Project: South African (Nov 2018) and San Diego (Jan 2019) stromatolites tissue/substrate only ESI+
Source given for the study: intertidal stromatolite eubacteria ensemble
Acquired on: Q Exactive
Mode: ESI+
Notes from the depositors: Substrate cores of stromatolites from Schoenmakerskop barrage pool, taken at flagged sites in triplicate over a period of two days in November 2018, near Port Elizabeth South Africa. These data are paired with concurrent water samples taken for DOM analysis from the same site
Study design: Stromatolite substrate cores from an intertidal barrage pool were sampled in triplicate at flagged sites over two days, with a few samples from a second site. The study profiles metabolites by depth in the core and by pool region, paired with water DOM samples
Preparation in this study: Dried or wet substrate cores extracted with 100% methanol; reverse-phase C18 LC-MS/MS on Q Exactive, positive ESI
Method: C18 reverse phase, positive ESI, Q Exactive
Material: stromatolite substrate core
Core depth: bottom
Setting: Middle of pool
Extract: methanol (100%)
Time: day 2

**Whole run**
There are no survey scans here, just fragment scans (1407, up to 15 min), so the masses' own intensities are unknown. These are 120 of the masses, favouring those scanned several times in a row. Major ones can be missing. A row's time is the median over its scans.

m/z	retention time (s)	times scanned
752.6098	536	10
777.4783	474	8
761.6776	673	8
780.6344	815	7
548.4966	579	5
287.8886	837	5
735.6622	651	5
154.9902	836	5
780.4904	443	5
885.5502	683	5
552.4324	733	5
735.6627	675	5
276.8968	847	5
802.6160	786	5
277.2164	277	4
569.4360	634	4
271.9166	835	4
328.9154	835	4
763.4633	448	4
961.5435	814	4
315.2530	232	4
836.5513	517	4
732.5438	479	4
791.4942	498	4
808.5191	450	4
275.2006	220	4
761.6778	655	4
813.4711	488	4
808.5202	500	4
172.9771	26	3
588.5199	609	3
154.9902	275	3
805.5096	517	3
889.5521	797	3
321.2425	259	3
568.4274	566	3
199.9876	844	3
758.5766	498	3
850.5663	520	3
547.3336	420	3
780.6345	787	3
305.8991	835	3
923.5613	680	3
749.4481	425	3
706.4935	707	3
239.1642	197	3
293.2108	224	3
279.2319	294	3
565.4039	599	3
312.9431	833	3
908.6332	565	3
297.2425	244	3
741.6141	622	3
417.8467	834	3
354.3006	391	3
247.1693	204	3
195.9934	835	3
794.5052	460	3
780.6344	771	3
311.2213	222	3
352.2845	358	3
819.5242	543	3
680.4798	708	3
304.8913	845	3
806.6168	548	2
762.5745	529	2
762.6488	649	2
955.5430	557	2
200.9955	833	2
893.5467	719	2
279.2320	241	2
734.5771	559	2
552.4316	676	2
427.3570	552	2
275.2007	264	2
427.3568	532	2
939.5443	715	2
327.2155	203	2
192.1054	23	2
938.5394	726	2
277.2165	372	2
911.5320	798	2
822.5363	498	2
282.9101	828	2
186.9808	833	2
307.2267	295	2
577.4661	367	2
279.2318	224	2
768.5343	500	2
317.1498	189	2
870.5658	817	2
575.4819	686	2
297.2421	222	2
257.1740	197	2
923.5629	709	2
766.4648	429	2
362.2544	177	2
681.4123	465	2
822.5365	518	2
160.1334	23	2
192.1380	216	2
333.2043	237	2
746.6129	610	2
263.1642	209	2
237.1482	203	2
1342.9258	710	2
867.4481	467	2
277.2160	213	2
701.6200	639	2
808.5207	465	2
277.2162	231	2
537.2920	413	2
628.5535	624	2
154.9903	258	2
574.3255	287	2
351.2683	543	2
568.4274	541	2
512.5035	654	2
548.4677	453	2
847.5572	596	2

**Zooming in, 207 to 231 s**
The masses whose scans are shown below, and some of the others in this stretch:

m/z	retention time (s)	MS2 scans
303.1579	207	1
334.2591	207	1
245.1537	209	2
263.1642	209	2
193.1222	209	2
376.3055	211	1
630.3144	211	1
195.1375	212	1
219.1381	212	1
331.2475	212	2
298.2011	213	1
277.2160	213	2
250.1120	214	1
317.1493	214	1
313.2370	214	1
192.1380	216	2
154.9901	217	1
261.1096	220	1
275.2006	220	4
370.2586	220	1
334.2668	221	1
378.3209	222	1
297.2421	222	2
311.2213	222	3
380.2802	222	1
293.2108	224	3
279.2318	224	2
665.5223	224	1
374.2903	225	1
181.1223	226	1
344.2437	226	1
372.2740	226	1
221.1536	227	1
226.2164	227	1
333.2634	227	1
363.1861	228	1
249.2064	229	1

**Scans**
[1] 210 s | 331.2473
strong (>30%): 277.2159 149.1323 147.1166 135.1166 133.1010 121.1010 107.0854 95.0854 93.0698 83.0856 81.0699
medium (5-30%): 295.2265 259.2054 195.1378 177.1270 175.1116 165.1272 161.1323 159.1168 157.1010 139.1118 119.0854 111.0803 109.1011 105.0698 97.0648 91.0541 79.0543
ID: Ion C18H35O5+, likely [M+H]+ of C18H34O5; structure open. Class: Fatty Acyls.
Peak formulas, by exact mass: 295.2265 C18H31O3+ | 277.2159 C18H29O2+ | 259.2054 C18H27O+ | 177.1270 C12H17O+ | 175.1116 C12H15O+ | 165.1272 C11H17O+ | 161.1323 C12H17+ | 159.1168 C12H15+ | 157.1010 C12H13+ | 149.1323 C11H17+ | 147.1166 C11H15+ | 139.1118 C9H15O+ | 135.1166 C10H15+ | 133.1010 C10H13+ | 121.1010 C9H13+ | 119.0854 C9H11+ | 111.0803 C7H11O+ | 109.1011 C8H13+ | 107.0854 C8H11+ | 105.0698 C8H9+ | 97.0648 C6H9O+ | 95.0854 C7H11+ | 93.0698 C7H9+ | 91.0541 C7H7+ | 83.0856 C6H11+ | 81.0699 C6H9+ | 79.0543 C6H7+

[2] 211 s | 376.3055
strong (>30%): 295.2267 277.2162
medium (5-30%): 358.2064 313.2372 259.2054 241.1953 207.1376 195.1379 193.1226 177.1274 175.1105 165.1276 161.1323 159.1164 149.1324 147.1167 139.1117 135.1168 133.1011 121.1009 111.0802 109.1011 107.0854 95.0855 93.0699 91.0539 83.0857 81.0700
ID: Ion C20H42NO5+, likely [M+NH4]+ of C20H38O5; structure open.
Ranked candidates for C20H38O5 [M+NH4]+: 9,13-dihydroxy-12-ethoxy-10-octadecenoic acid, CCCCCC(O)C(C=CC(O)CCCCCCCC(=O)O)OCC: 0.18 | 9-ethoxy-12,13-dihydroxyoctadec-10-enoic acid, CCCCCC(O)C(O)C=CC(CCCCCCCC(=O)O)OCC: 0.07 | 13,14-dihydro Prostaglandin F1-alpha, CCCCCC(O)CCC1C(O)CC(O)C1CCCCCCC(=O)O: 0.05 | 11,13-dimethoxy-12-hydroxy-9-octadecenoic acid, CCCCCC(OC)C(O)C(C=CCCCCCCCC(=O)O)OC: 0.04 | 9,10-dimethoxy-13-hydroxy-11-octadecenoic acid, CCCCCC(O)C=CC(OC)C(CCCCCCCC(=O)O)OC: 0.04 | not listed: 0.62
Peak formulas, by exact mass: 313.2372 C18H33O4+ | 295.2267 C18H31O3+ | 277.2162 C18H29O2+ | 259.2054 C18H27O+ | 195.1379 C12H19O2+ | 193.1226 C12H17O2+ | 177.1274 C12H17O+ | 165.1276 C11H17O+ | 161.1323 C12H17+ | 159.1164 C12H15+ | 149.1324 C11H17+ | 147.1167 C11H15+ | 139.1117 C9H15O+ | 135.1168 C10H15+ | 133.1011 C10H13+ | 121.1009 C9H13+ | 111.0802 C7H11O+ | 109.1011 C8H13+ | 107.0854 C8H11+ | 95.0855 C7H11+ | 93.0699 C7H9+ | 91.0539 C7H7+ | 83.0857 C6H11+ | 81.0700 C6H9+

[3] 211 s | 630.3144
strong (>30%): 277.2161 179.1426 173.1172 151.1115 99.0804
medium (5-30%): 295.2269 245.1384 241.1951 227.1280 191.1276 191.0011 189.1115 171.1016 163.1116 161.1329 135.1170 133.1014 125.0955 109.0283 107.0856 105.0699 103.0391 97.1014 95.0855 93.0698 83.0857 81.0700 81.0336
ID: Fragments with one fitting formula: 173.1172 C9H17O3+, 171.1016 C9H15O3+, 163.1116 C11H15O+, 161.1329 C12H17+, 151.1115 C10H15O+, 135.1170 C10H15+, 133.1014 C10H13+, 109.0283 C6H5O2+, 107.0856 C8H11+, 105.0699 C8H9+, 103.0391 C4H7O3+, 99.0804 C6H11O+, 97.1014 C7H13+, 95.0855 C7H11+, 93.0698 C7H9+, 83.0857 C6H11+, 81.0700 C6H9+, 81.0336 C5H5O+. Candidate ion formulas, none certain: C30H48NO13+ 0.13.

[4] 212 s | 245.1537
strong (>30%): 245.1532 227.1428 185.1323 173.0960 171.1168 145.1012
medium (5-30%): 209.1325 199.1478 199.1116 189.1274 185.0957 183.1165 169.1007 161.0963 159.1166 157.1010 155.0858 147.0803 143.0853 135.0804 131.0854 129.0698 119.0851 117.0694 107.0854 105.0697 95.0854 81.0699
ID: Composition C16H21O2+; not identified further.
Peak formulas, by exact mass: 245.1532 precursor | 227.1428 C16H19O+ | 209.1325 C16H17+ | 199.1478 C15H19+ | 199.1116 C14H15O+ | 189.1274 C13H17O+ | 185.1323 C14H17+ | 185.0957 C13H13O+ | 183.1165 C14H15+ | 173.0960 C12H13O+ | 171.1168 C13H15+ | 169.1007 C13H13+ | 161.0963 C11H13O+ | 159.1166 C12H15+ | 157.1010 C12H13+ | 155.0858 C12H11+ | 147.0803 C10H11O+ | 145.1012 C11H13+ | 143.0853 C11H11+ | 135.0804 C9H11O+ | 131.0854 C10H11+ | 129.0698 C10H9+ | 119.0851 C9H11+ | 117.0694 C9H9+ | 107.0854 C8H11+ | 105.0697 C8H9+ | 95.0854 C7H11+ | 81.0699 C6H9+

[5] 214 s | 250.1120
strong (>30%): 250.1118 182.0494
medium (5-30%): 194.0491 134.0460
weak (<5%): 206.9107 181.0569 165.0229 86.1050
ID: [M+H]+ of C11H15N5S; best candidate, uncertain: N-(3-methylbut-2-enyl)-2-methylsulfanyl-7H-purin-6-amine, CSc1nc(NCC=C(C)C)c2[nH]cnc2n1.
Ranked candidates for C11H15N5S [M+H]+: N-(3-methylbut-2-enyl)-2-methylsulfanyl-7H-purin-6-amine, CSc1nc(NCC=C(C)C)c2[nH]cnc2n1: 0.61 | not listed: 0.39
Peak formulas, by exact mass: 250.1118 precursor | 194.0491 C7H8N5S+ | 182.0494 C6H8N5S+ | 134.0460 C5H4N5+

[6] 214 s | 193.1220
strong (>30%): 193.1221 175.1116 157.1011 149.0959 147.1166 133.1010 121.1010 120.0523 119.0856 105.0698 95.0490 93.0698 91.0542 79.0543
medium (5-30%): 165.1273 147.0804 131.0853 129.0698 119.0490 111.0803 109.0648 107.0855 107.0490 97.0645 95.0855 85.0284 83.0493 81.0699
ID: Composition C12H17O2+; not identified further.
Peak formulas, by exact mass: 193.1221 precursor | 175.1116 C12H15O+ | 165.1273 C11H17O+ | 157.1011 C12H13+ | 149.0959 C10H13O+ | 147.1166 C11H15+ | 147.0804 C10H11O+ | 133.1010 C10H13+ | 131.0853 C10H11+ | 129.0698 C10H9+ | 121.1010 C9H13+ | 119.0856 C9H11+ | 119.0490 C8H7O+ | 111.0803 C7H11O+ | 109.0648 C7H9O+ | 107.0855 C8H11+ | 107.0490 C7H7O+ | 105.0698 C8H9+ | 97.0645 C6H9O+ | 95.0855 C7H11+ | 95.0490 C6H7O+ | 93.0698 C7H9+ | 91.0542 C7H7+ | 85.0284 C4H5O2+ | 83.0493 C5H7O+ | 81.0699 C6H9+ | 79.0543 C6H7+

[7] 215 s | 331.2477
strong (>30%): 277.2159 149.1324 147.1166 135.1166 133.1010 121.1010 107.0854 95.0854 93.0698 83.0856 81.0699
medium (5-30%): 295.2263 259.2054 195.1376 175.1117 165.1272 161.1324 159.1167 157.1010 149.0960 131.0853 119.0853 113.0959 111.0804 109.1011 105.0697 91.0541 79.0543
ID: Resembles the [M+H]+ spectrum of 13,14-dihydro Prostaglandin F1-alpha (CCCCCC(O)CCC1C(O)CC(O)C1CCCCCCC(=O)O, m/z 359.2792); the precursor differs by -C2H4. Ion C18H35O5+, neutral C18H34O5. The link is tentative.
Peak formulas, by exact mass: 295.2263 C18H31O3+ | 277.2159 C18H29O2+ | 259.2054 C18H27O+ | 161.1324 C12H17+ | 159.1167 C12H15+ | 157.1010 C12H13+ | 149.1324 C11H17+ | 147.1166 C11H15+ | 135.1166 C10H15+ | 133.1010 C10H13+ | 131.0853 C10H11+ | 121.1010 C9H13+ | 119.0853 C9H11+ | 109.1011 C8H13+ | 107.0854 C8H11+ | 105.0697 C8H9+ | 95.0854 C7H11+ | 93.0698 C7H9+ | 91.0541 C7H7+ | 83.0856 C6H11+ | 81.0699 C6H9+ | 79.0543 C6H7+

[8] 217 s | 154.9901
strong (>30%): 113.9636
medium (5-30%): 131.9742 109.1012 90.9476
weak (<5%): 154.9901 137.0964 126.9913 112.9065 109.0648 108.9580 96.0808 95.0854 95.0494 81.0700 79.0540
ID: Likely iron adduct ion: FeC4H7N2O+.

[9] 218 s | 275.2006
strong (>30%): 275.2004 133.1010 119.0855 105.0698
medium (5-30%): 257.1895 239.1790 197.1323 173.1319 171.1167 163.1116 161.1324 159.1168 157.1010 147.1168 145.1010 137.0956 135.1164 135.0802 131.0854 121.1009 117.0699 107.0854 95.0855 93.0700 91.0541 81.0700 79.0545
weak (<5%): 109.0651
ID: Composition C18H27O2+; not identified further. Class: Fatty Acyls.
Peak formulas, by exact mass: 275.2004 precursor | 257.1895 C18H25O+ | 239.1790 C18H23+ | 197.1323 C15H17+ | 173.1319 C13H17+ | 171.1167 C13H15+ | 163.1116 C11H15O+ | 161.1324 C12H17+ | 159.1168 C12H15+ | 157.1010 C12H13+ | 147.1168 C11H15+ | 145.1010 C11H13+ | 137.0956 C9H13O+ | 135.1164 C10H15+ | 135.0802 C9H11O+ | 133.1010 C10H13+ | 131.0854 C10H11+ | 121.1009 C9H13+ | 119.0855 C9H11+ | 117.0699 C9H9+ | 109.0651 C7H9O+ | 107.0854 C8H11+ | 105.0698 C8H9+ | 95.0855 C7H11+ | 93.0700 C7H9+ | 91.0541 C7H7+ | 81.0700 C6H9+ | 79.0545 C6H7+

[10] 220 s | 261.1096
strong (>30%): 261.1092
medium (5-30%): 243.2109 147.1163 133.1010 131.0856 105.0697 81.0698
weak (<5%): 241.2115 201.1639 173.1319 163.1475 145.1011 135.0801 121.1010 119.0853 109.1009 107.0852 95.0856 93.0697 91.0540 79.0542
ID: Composition C13H18NaO4+; not identified further. This ion alone may not settle the call.
Peak formulas, by exact mass: 261.1092 precursor | 147.1163 C11H15+ | 145.1011 C11H13+ | 135.0801 C9H11O+ | 133.1010 C10H13+ | 131.0856 C10H11+ | 121.1010 C9H13+ | 119.0853 C9H11+ | 109.1009 C8H13+ | 107.0852 C8H11+ | 105.0697 C8H9+ | 95.0856 C7H11+ | 93.0697 C7H9+ | 91.0540 C7H7+ | 81.0698 C6H9+ | 79.0542 C6H7+

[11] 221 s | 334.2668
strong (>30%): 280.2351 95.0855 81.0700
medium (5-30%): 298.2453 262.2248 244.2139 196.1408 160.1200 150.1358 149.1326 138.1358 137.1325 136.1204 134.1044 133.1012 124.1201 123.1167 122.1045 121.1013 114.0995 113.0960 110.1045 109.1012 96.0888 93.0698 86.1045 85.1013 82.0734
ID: Ion formula probably C18H37O5+. What was isolated is the M+1 isotope of that ion.

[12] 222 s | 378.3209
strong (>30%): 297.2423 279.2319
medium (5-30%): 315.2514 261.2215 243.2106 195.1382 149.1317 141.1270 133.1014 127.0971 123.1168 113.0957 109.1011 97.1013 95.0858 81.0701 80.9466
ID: Ion C20H44NO5+, likely [M+NH4]+ of C20H40O5; structure open.
Peak formulas, by exact mass: 297.2423 C18H33O3+ | 279.2319 C18H31O2+ | 261.2215 C18H29O+ | 195.1382 C12H19O2+ | 149.1317 C11H17+ | 141.1270 C9H17O+ | 133.1014 C10H13+ | 123.1168 C9H15+ | 113.0957 C7H13O+ | 109.1011 C8H13+ | 97.1013 C7H13+ | 95.0858 C7H11+ | 81.0701 C6H9+

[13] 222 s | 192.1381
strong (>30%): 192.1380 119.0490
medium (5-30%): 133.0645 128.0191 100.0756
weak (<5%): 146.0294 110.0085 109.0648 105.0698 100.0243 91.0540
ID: Composition C12H18NO+; not identified further. Class: Benzene and substituted derivatives.
Peak formulas, by exact mass: 192.1380 precursor | 133.0645 C9H9O+ | 119.0490 C8H7O+ | 100.0756 C5H10NO+

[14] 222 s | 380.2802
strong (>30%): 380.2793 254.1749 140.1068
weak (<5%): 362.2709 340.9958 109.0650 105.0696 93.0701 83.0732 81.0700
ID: Ion formula probably C22H38NO4+.
Peak formulas, by exact mass: 380.2793 precursor | 254.1749 C14H24NO3+ | 140.1068 C8H14NO+

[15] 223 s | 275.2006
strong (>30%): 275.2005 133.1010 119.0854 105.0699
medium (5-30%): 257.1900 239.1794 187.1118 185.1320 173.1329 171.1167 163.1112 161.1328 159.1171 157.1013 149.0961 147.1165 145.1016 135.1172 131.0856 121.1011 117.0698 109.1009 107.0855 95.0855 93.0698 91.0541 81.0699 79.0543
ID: Composition C18H27O2+; not identified further. Class: Fatty Acyls. May be an in-source fragment.
Peak formulas, by exact mass: 275.2005 precursor | 257.1900 C18H25O+ | 239.1794 C18H23+ | 187.1118 C13H15O+ | 185.1320 C14H17+ | 173.1329 C13H17+ | 171.1167 C13H15+ | 163.1112 C11H15O+ | 161.1328 C12H17+ | 159.1171 C12H15+ | 157.1013 C12H13+ | 149.0961 C10H13O+ | 147.1165 C11H15+ | 145.1016 C11H13+ | 135.1172 C10H15+ | 133.1010 C10H13+ | 131.0856 C10H11+ | 121.1011 C9H13+ | 119.0854 C9H11+ | 117.0698 C9H9+ | 109.1009 C8H13+ | 107.0855 C8H11+ | 105.0699 C8H9+ | 95.0855 C7H11+ | 93.0698 C7H9+ | 91.0541 C7H7+ | 81.0699 C6H9+ | 79.0543 C6H7+

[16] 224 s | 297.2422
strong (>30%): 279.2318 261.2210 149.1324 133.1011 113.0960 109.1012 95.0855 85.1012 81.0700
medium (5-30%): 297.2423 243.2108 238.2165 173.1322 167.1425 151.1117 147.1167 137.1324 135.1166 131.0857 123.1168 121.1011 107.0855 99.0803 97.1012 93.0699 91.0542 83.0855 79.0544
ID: Composition C18H33O3+; not identified further.
Peak formulas, by exact mass: 297.2423 precursor | 279.2318 C18H31O2+ | 261.2210 C18H29O+ | 243.2108 C18H27+ | 167.1425 C11H19O+ | 151.1117 C10H15O+ | 149.1324 C11H17+ | 147.1167 C11H15+ | 137.1324 C10H17+ | 135.1166 C10H15+ | 133.1011 C10H13+ | 131.0857 C10H11+ | 123.1168 C9H15+ | 121.1011 C9H13+ | 113.0960 C7H13O+ | 109.1012 C8H13+ | 107.0855 C8H11+ | 99.0803 C6H11O+ | 97.1012 C7H13+ | 95.0855 C7H11+ | 93.0699 C7H9+ | 91.0542 C7H7+ | 85.1012 C6H13+ | 83.0855 C6H11+ | 81.0700 C6H9+ | 79.0544 C6H7+

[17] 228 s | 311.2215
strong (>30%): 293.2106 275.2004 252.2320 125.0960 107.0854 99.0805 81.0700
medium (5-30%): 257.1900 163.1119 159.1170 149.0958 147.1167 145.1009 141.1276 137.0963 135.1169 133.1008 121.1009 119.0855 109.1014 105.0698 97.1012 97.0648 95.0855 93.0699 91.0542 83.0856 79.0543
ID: Composition C18H31O4+; not identified further. Class: Fatty Acyls.
Peak formulas, by exact mass: 293.2106 C18H29O3+ | 275.2004 C18H27O2+ | 257.1900 C18H25O+ | 163.1119 C11H15O+ | 159.1170 C12H15+ | 149.0958 C10H13O+ | 147.1167 C11H15+ | 145.1009 C11H13+ | 141.1276 C9H17O+ | 137.0963 C9H13O+ | 135.1169 C10H15+ | 133.1008 C10H13+ | 125.0960 C8H13O+ | 121.1009 C9H13+ | 119.0855 C9H11+ | 109.1014 C8H13+ | 107.0854 C8H11+ | 105.0698 C8H9+ | 99.0805 C6H11O+ | 97.1012 C7H13+ | 97.0648 C6H9O+ | 95.0855 C7H11+ | 93.0699 C7H9+ | 91.0542 C7H7+ | 83.0856 C6H11+ | 81.0700 C6H9+ | 79.0543 C6H7+

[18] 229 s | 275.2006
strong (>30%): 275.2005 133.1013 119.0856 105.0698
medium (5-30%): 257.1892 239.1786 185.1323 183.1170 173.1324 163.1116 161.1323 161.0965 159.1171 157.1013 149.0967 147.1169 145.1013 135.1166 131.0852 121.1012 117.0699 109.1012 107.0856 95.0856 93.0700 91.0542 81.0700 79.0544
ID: Composition C18H27O2+; not identified further. Class: Fatty Acyls. May be an in-source fragment.
Peak formulas, by exact mass: 275.2005 precursor | 257.1892 C18H25O+ | 239.1786 C18H23+ | 185.1323 C14H17+ | 173.1324 C13H17+ | 163.1116 C11H15O+ | 161.1323 C12H17+ | 161.0965 C11H13O+ | 159.1171 C12H15+ | 157.1013 C12H13+ | 149.0967 C10H13O+ | 147.1169 C11H15+ | 145.1013 C11H13+ | 135.1166 C10H15+ | 133.1013 C10H13+ | 131.0852 C10H11+ | 121.1012 C9H13+ | 119.0856 C9H11+ | 117.0699 C9H9+ | 109.1012 C8H13+ | 107.0856 C8H11+ | 105.0698 C8H9+ | 95.0856 C7H11+ | 93.0700 C7H9+ | 91.0542 C7H7+ | 81.0700 C6H9+ | 79.0544 C6H7+

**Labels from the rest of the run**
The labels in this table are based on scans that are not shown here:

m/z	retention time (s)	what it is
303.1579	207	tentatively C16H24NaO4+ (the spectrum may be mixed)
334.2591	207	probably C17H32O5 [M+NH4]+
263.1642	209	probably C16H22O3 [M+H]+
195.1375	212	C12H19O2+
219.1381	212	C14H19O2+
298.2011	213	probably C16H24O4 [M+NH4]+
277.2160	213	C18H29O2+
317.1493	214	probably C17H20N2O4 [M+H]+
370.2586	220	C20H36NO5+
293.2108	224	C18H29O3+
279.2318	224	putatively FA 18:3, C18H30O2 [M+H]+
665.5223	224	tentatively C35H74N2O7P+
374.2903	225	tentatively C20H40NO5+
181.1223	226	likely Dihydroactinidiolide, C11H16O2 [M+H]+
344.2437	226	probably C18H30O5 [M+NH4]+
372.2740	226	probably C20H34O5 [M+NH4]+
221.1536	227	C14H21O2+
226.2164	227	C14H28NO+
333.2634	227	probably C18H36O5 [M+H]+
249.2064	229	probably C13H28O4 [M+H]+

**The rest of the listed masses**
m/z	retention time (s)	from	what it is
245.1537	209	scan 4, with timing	probably [M+H-H2O]+ of the molecule that gives 263.1642 (C16H22O3)
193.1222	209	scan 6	C12H17O2+
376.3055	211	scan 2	probably C20H38O5 [M+NH4]+
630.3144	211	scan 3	unknown
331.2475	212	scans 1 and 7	probably C18H34O5 [M+H]+
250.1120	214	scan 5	tentatively N-(3-methylbut-2-enyl)-2-methylsulfanyl-7H-purin-6-amine, C11H15N5S [M+H]+
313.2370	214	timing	probably [M+H-H2O]+ of the molecule that gives 331.2475 (C18H34O5)
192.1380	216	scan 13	C12H18NO+
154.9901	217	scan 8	probably an iron adduct ion
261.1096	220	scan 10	probably C13H18NaO4+
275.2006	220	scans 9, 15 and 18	C18H27O2+
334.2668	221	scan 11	perhaps an isotope peak of C18H37O5+
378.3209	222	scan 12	probably C20H40O5 [M+NH4]+
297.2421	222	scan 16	C18H33O3+
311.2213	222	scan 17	C18H31O4+
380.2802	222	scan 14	tentatively C22H38NO4+
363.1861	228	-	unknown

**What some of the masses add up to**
- At 209 s, 2 masses probably come from one molecule, C16H22O3: 263.1642 [M+H]+ and 245.1537 [M+H-H2O]+.
- At 212 s, 2 masses probably come from one molecule, C18H34O5: 331.2475 [M+H]+ and 313.2370 [M+H-H2O]+.